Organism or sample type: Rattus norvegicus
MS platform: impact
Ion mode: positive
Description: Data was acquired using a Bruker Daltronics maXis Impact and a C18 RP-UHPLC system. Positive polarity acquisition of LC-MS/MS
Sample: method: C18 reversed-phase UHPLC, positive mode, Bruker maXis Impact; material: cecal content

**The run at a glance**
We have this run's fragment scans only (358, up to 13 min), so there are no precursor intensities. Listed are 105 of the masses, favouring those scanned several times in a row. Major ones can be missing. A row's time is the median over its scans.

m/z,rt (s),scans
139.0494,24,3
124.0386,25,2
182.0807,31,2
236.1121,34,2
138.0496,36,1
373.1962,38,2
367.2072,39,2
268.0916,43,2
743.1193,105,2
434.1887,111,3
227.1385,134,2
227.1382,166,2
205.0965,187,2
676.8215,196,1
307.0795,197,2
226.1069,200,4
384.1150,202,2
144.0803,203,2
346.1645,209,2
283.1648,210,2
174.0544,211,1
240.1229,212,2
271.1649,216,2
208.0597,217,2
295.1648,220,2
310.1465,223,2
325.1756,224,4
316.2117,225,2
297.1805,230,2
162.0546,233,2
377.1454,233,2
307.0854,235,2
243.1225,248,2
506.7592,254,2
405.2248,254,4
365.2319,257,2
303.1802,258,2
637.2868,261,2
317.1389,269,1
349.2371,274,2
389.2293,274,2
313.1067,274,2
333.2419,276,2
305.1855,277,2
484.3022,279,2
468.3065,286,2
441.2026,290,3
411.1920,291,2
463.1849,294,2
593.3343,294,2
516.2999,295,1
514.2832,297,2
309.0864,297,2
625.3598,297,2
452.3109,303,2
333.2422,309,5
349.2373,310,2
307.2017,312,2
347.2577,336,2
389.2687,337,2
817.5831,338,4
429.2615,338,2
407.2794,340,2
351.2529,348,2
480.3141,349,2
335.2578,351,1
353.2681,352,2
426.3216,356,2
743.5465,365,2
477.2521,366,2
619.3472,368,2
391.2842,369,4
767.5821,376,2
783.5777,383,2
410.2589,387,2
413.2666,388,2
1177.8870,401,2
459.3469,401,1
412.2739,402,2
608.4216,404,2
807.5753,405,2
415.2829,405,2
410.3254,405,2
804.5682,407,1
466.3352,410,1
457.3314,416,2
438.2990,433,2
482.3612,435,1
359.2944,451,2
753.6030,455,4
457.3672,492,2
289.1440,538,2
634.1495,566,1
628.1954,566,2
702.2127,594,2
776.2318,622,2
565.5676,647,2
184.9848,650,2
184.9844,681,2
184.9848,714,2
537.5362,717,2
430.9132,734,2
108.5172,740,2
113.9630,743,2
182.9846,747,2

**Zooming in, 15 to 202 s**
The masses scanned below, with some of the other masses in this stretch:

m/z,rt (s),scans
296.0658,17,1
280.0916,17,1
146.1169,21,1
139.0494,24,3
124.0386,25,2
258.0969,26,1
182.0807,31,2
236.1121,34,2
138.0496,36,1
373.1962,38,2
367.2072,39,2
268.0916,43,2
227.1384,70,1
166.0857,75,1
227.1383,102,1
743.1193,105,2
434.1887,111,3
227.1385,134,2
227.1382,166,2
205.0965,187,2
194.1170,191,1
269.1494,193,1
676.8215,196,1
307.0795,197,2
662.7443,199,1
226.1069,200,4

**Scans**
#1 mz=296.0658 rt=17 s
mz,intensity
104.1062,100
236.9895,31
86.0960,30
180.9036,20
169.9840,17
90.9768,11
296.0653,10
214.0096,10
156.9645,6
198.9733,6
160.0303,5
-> Likely Glycero-3-phosphocholine, C[N+](C)(C)CCOP(=O)([O-])OCC(O)CO (C8H20NO6P, [M+K]+). Confidence 0.89.
Peak formulas, by exact mass:
296.0653 = C8H20KNO6P+ precursor
104.1062 = C5H14NO+ choline
86.0960 = C5H12N+
Possible structures for C8H20NO6P [M+K]+ (probability):
89% Glycero-3-phosphocholine, C[N+](C)(C)CCOP(=O)([O-])OCC(O)CO
11% not listed

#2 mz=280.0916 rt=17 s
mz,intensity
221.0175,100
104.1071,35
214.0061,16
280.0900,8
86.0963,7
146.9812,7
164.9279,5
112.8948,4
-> Comes out with scan 1, and together they fit one molecule, C8H20NO6P, as [M+K]+ there and [M+Na]+ here. Best structure, with high confidence: Glycero-3-phosphocholine, C[N+](C)(C)CCOP(=O)([O-])OCC(O)CO (C8H20NO6P, [M+Na]+). Confidence 0.95. Likely class: Glycerophospholipids.
Peak formulas, by exact mass:
280.0900 = C8H20NNaO6P+ precursor
221.0175 = C5H11NaO6P+ (C3H9N lost)
146.9812 = C2H5NaO4P+ (C6H15NO2 lost)
104.1071 = C5H14NO+ choline
86.0963 = C5H12N+ (C3H8NaO6P lost)
Possible structures for C8H20NO6P [M+Na]+ (probability):
95% Glycero-3-phosphocholine, C[N+](C)(C)CCOP(=O)([O-])OCC(O)CO
5% not listed

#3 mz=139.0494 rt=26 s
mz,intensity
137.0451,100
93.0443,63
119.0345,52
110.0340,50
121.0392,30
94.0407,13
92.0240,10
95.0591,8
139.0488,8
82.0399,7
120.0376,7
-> Likely Urocanic acid, O=C(O)C=Cc1cnc[nH]1 (C6H6N2O2, [M+H]+). Much of the strong signal is not assigned to this ion.

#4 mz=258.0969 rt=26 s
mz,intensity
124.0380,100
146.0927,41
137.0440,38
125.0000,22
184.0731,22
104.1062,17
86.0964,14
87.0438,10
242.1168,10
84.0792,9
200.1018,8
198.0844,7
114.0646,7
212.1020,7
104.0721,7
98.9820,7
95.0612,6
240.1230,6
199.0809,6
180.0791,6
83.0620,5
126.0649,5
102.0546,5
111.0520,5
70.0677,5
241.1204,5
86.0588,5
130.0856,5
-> Best ion formula, uncertain: C11H16NO6+. Confidence 0.56.
Peak formulas, by exact mass:
137.0440 = C4H9O5+ (C7H7NO lost)
130.0856 = C6H12NO2+ (C5H4O4 lost)
124.0380 = C6H6NO2+ (C5H10O4 lost)
102.0546 = C4H8NO2+ (C7H8O4 lost)
87.0438 = C4H7O2+ (C7H9NO4 lost)
86.0964 = C5H12N+ (C6H4O6 lost)
86.0588 = C4H8NO+ (C7H8O5 lost)
Possible structures for C11H15NO6 [M+H]+ (probability):
44% 3-[2-[2-(2,5-dioxopyrrol-1-yl)ethoxy]ethoxy]propanoic acid, O=C(O)CCOCCOCCN1C(=O)C=CC1=O
56% not listed

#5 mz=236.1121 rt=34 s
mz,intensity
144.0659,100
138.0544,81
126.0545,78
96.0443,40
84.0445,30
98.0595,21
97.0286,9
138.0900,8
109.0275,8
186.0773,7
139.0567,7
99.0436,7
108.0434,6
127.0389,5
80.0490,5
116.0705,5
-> [M+H]+ of C9H17NO6; best candidate, uncertain: Methyl 2-acetamido-2-deoxy-glucopyranoside, COC1OC(CO)C(O)C(O)C1NC(C)=O. Confidence 0.53. Likely class: Organooxygen compounds.
Peak formulas, by exact mass:
144.0659 = C6H10NO3+ (C3H8O3 lost)
138.0900 = C8H12NO+
138.0544 = C7H8NO2+
127.0389 = C6H7O3+
126.0545 = C6H8NO2+
116.0705 = C5H10NO2+ (C4H8O4 lost)
109.0275 = C6H5O2+
108.0434 = C6H6NO+
99.0436 = C5H7O2+ (C4H11NO4 lost)
98.0595 = C5H8NO+ (C4H10O5 lost)
97.0286 = C5H5O2+
96.0443 = C5H6NO+
84.0445 = C4H6NO+ (C5H12O5 lost)
80.0490 = C5H6N+
Possible structures for C9H17NO6 [M+H]+ (probability):
53% Methyl 2-acetamido-2-deoxy-glucopyranoside, COC1OC(CO)C(O)C(O)C1NC(C)=O
12% COC1C(O)C(CO)OC(O)C1NC(C)=O
35% not listed

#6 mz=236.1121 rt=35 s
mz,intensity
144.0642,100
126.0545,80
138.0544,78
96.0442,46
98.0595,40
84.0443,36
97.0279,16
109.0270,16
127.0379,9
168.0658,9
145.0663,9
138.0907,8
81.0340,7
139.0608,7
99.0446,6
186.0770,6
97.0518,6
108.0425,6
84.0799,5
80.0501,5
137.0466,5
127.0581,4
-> [M+H]+ of C9H17NO6; best candidate, uncertain: Methyl 2-acetamido-2-deoxy-glucopyranoside, COC1OC(CO)C(O)C(O)C1NC(C)=O. Confidence 0.53. Likely class: Organooxygen compounds.
Peak formulas, by exact mass:
168.0658 = C8H10NO3+
144.0642 = C6H10NO3+ (C3H8O3 lost)
138.0907 = C8H12NO+
138.0544 = C7H8NO2+
127.0379 = C6H7O3+
126.0545 = C6H8NO2+
109.0270 = C6H5O2+
99.0446 = C5H7O2+ (C4H11NO4 lost)
98.0595 = C5H8NO+ (C4H10O5 lost)
97.0279 = C5H5O2+
96.0442 = C5H6NO+
84.0799 = C5H10N+ (C4H8O6 lost)
84.0443 = C4H6NO+ (C5H12O5 lost)
81.0340 = C5H5O+
80.0501 = C5H6N+
Possible structures for C9H17NO6 [M+H]+ (probability):
53% Methyl 2-acetamido-2-deoxy-glucopyranoside, COC1OC(CO)C(O)C(O)C1NC(C)=O
12% COC1C(O)C(CO)OC(O)C1NC(C)=O
35% not listed

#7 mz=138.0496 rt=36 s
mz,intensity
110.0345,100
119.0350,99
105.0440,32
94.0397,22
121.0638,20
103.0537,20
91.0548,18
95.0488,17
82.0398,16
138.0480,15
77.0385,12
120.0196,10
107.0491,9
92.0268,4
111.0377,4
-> By mass alone: 91.0548 C7H7+, 77.0385 C6H5+.

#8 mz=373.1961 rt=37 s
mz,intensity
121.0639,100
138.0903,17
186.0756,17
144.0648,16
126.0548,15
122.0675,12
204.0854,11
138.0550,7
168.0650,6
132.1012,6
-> Candidate ion formulas, none certain: C17H29N2O7+, score 0.35. By mass alone: 144.0648 C6H10NO3+, 138.0550 C7H8NO2+, 126.0548 C6H8NO2+.

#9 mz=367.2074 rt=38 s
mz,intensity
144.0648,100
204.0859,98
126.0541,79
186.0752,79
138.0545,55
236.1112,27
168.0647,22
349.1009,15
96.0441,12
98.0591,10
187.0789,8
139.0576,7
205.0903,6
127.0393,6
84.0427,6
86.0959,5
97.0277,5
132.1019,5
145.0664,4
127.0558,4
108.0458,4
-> Candidate ion formulas, none certain: C15H31N2O8+, score 0.19. By mass alone: 144.0648 C6H10NO3+, 127.0393 C6H7O3+, 86.0959 C5H12N+.

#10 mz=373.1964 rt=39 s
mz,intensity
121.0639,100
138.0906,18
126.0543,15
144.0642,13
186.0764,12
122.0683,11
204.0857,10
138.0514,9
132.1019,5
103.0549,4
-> Candidate ion formulas, none certain: C17H29N2O7+, score 0.46. By mass alone: 144.0642 C6H10NO3+.

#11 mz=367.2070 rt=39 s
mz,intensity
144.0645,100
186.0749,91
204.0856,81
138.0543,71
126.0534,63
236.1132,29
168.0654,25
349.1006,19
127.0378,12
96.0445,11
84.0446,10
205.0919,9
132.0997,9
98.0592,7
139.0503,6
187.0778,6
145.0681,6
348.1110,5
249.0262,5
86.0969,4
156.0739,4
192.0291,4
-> Candidate ion formulas, none certain: C15H31N2O8+, score 0.28. By mass alone: 168.0654 C8H10NO3+, 144.0645 C6H10NO3+, 96.0445 C5H6NO+, 84.0446 C4H6NO+.

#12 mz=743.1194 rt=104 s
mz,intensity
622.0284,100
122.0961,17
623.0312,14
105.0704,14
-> By mass alone: 122.0961 C8H12N+, 105.0704 C8H9+.

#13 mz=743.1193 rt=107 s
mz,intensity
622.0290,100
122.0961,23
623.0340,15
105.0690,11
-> By mass alone: 122.0961 C8H12N+, 105.0690 C8H9+.

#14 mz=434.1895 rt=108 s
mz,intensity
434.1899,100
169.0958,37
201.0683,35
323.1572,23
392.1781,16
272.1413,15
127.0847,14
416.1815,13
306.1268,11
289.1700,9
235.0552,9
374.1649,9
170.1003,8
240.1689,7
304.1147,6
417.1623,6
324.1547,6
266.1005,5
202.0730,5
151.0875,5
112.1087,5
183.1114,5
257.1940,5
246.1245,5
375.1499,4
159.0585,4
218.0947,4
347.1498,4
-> C17H32N5O4S2+; most likely C17H31N5O4S2 as [M+H]+. No structure assigned. A better scan would help confirm this. Confidence 0.81.
Peak formulas, by exact mass:
434.1899 = C17H32N5O4S2+ precursor
417.1623 = C17H29N4O4S2+ (NH3 lost)
392.1781 = C15H30N5O3S2+ (C2H2O lost)
375.1499 = C15H27N4O3S2+ (C2H5NO lost)
374.1649 = C15H28N5O2S2+ (C2H4O2 lost)
324.1547 = C16H26N3S2+ (CH6N2O4 lost)
306.1268 = C15H20N3O2S+
272.1413 = C12H22N3O2S+ (C5H10N2O2S lost)
266.1005 = C14H20NS2+ (C3H12N4O4 lost)
240.1689 = C12H22N3O2+ (C5H10N2O2S2 lost)
183.1114 = C9H15N2O2+
169.0958 = C8H13N2O2+
159.0585 = C6H11N2OS+

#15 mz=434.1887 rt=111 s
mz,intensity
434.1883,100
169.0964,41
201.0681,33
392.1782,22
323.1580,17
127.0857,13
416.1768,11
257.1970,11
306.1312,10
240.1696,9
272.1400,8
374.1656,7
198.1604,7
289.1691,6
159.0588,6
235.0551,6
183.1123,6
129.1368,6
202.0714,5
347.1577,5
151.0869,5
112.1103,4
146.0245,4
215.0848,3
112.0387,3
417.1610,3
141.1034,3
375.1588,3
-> C17H32N5O4S2+; most likely C17H31N5O4S2 as [M+H]+. No structure assigned. Confidence 0.84. Likely class: Carboxylic acids and derivatives.
Peak formulas, by exact mass:
434.1883 = C17H32N5O4S2+ precursor
417.1610 = C17H29N4O4S2+ (NH3 lost)
416.1768 = C17H30N5O3S2+ (H2O lost)
374.1656 = C15H28N5O2S2+ (C2H4O2 lost)
289.1691 = C12H25N4O2S+ (C5H7NO2S lost)
272.1400 = C12H22N3O2S+ (C5H10N2O2S lost)
257.1970 = C12H25N4O2+ (C5H7NO2S2 lost)
240.1696 = C12H22N3O2+ (C5H10N2O2S2 lost)
235.0551 = C8H15N2O2S2+ (C9H17N3O2 lost)
183.1123 = C9H15N2O2+
169.0964 = C8H13N2O2+
159.0588 = C6H11N2OS+
151.0869 = C8H11N2O+
127.0857 = C6H11N2O+
112.0387 = C5H6NO2+

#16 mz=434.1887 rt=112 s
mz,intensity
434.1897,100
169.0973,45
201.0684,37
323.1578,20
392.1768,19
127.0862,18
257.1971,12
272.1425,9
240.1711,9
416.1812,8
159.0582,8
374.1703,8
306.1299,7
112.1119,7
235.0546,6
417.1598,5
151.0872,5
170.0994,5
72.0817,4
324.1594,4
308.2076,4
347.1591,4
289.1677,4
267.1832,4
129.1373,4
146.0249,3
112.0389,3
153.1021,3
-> C17H32N5O4S2+; most likely C17H31N5O4S2 as [M+H]+. No structure assigned. Confidence 0.84.
Peak formulas, by exact mass:
434.1897 = C17H32N5O4S2+ precursor
417.1598 = C17H29N4O4S2+ (NH3 lost)
392.1768 = C15H30N5O3S2+ (C2H2O lost)
308.2076 = C15H26N5O2+ (C2H6O2S2 lost)
306.1299 = C12H24N3O2S2+ (C5H8N2O2 lost)
289.1677 = C12H25N4O2S+ (C5H7NO2S lost)
272.1425 = C12H22N3O2S+ (C5H10N2O2S lost)
267.1832 = C10H27N4O2S+ (C7H5NO2S lost)
257.1971 = C12H25N4O2+ (C5H7NO2S2 lost)
169.0973 = C8H13N2O2+
159.0582 = C6H11N2OS+
153.1021 = C8H13N2O+
129.1373 = C7H17N2+
127.0862 = C6H11N2O+
112.1119 = C7H14N+
112.0389 = C5H6NO2+

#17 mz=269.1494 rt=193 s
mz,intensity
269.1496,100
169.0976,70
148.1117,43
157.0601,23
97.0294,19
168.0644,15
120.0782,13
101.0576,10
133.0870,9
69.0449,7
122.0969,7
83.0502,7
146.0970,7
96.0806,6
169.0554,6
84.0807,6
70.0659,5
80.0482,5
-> Best ion formula, uncertain: C13H21N2O4+.

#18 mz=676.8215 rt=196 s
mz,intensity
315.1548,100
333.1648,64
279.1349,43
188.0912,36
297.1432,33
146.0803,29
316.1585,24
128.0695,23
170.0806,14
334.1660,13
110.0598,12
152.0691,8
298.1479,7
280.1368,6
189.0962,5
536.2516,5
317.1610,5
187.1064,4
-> By mass alone: 146.0803 C6H12NO3+, 110.0598 C6H8NO+.

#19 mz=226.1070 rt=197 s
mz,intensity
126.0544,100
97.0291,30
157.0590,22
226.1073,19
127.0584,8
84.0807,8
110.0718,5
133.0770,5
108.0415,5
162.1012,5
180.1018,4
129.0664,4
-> C11H16NO4+; most likely C11H15NO4 as [M+H]+. No structure assigned. A better scan would help confirm this. Confidence 0.90.
Peak formulas, by exact mass:
226.1073 = C11H16NO4+ precursor
180.1018 = C10H14NO2+ (CH2O2 lost)
126.0544 = C6H8NO2+ (C5H8O2 lost)
84.0807 = C5H10N+ (C6H6O4 lost)
Possible structures for C11H15NO4 [M+H]+ (probability):
20% 5-(3-hydroxy-2-methyl-4-oxo-1-pyridinyl)pentanoic acid, Cc1c(O)c(=O)ccn1CCCCC(=O)O
80% not listed

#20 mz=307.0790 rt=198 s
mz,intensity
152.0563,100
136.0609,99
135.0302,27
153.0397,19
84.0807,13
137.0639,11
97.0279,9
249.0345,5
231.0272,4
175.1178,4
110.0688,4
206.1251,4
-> By mass alone: 84.0807 C5H10N+.

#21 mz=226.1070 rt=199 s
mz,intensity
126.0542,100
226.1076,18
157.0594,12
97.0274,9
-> C11H16NO4+; most likely C11H15NO4 as [M+H]+. No structure assigned. A better scan would help confirm this. Confidence 0.90.
Peak formulas, by exact mass:
226.1076 = C11H16NO4+ precursor
126.0542 = C6H8NO2+ (C5H8O2 lost)
97.0274 = C5H5O2+ (C6H11NO2 lost)
Possible structures for C11H15NO4 [M+H]+ (probability):
20% 5-(3-hydroxy-2-methyl-4-oxo-1-pyridinyl)pentanoic acid, Cc1c(O)c(=O)ccn1CCCCC(=O)O
80% not listed

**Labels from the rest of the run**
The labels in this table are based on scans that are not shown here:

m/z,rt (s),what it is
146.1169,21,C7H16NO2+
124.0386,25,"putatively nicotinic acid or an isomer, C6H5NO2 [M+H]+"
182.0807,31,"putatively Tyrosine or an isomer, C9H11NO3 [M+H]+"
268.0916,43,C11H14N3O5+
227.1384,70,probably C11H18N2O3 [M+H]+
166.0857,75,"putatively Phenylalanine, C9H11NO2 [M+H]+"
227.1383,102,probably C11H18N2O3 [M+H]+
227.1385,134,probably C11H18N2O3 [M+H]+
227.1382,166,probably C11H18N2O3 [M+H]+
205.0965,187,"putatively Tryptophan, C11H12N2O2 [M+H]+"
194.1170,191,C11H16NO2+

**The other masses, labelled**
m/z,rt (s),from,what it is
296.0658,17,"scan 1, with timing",probably [M+K]+ of the molecule that gives 280.0916 (Glycero-3-phosphocholine)
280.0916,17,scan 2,"Glycero-3-phosphocholine, C8H20NO6P [M+Na]+"
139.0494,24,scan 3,"likely Urocanic acid, C6H6N2O2 [M+H]+ (the spectrum may be mixed)"
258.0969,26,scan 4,tentatively C11H16NO6+
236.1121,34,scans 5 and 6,"tentatively Methyl 2-acetamido-2-deoxy-glucopyranoside, C9H17NO6 [M+H]+"
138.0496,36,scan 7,no label
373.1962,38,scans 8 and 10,no label
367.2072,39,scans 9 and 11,no label
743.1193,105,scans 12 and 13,no label
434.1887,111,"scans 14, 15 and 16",probably C17H31N5O4S2 [M+H]+
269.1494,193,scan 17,tentatively C13H21N2O4+
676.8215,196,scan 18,no label
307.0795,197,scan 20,no label
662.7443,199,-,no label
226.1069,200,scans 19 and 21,probably C11H15NO4 [M+H]+

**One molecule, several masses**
- At 17 s, 2 masses probably come from one molecule, Glycero-3-phosphocholine (C8H20NO6P): 280.0916 [M+Na]+ and 296.0658 [M+K]+.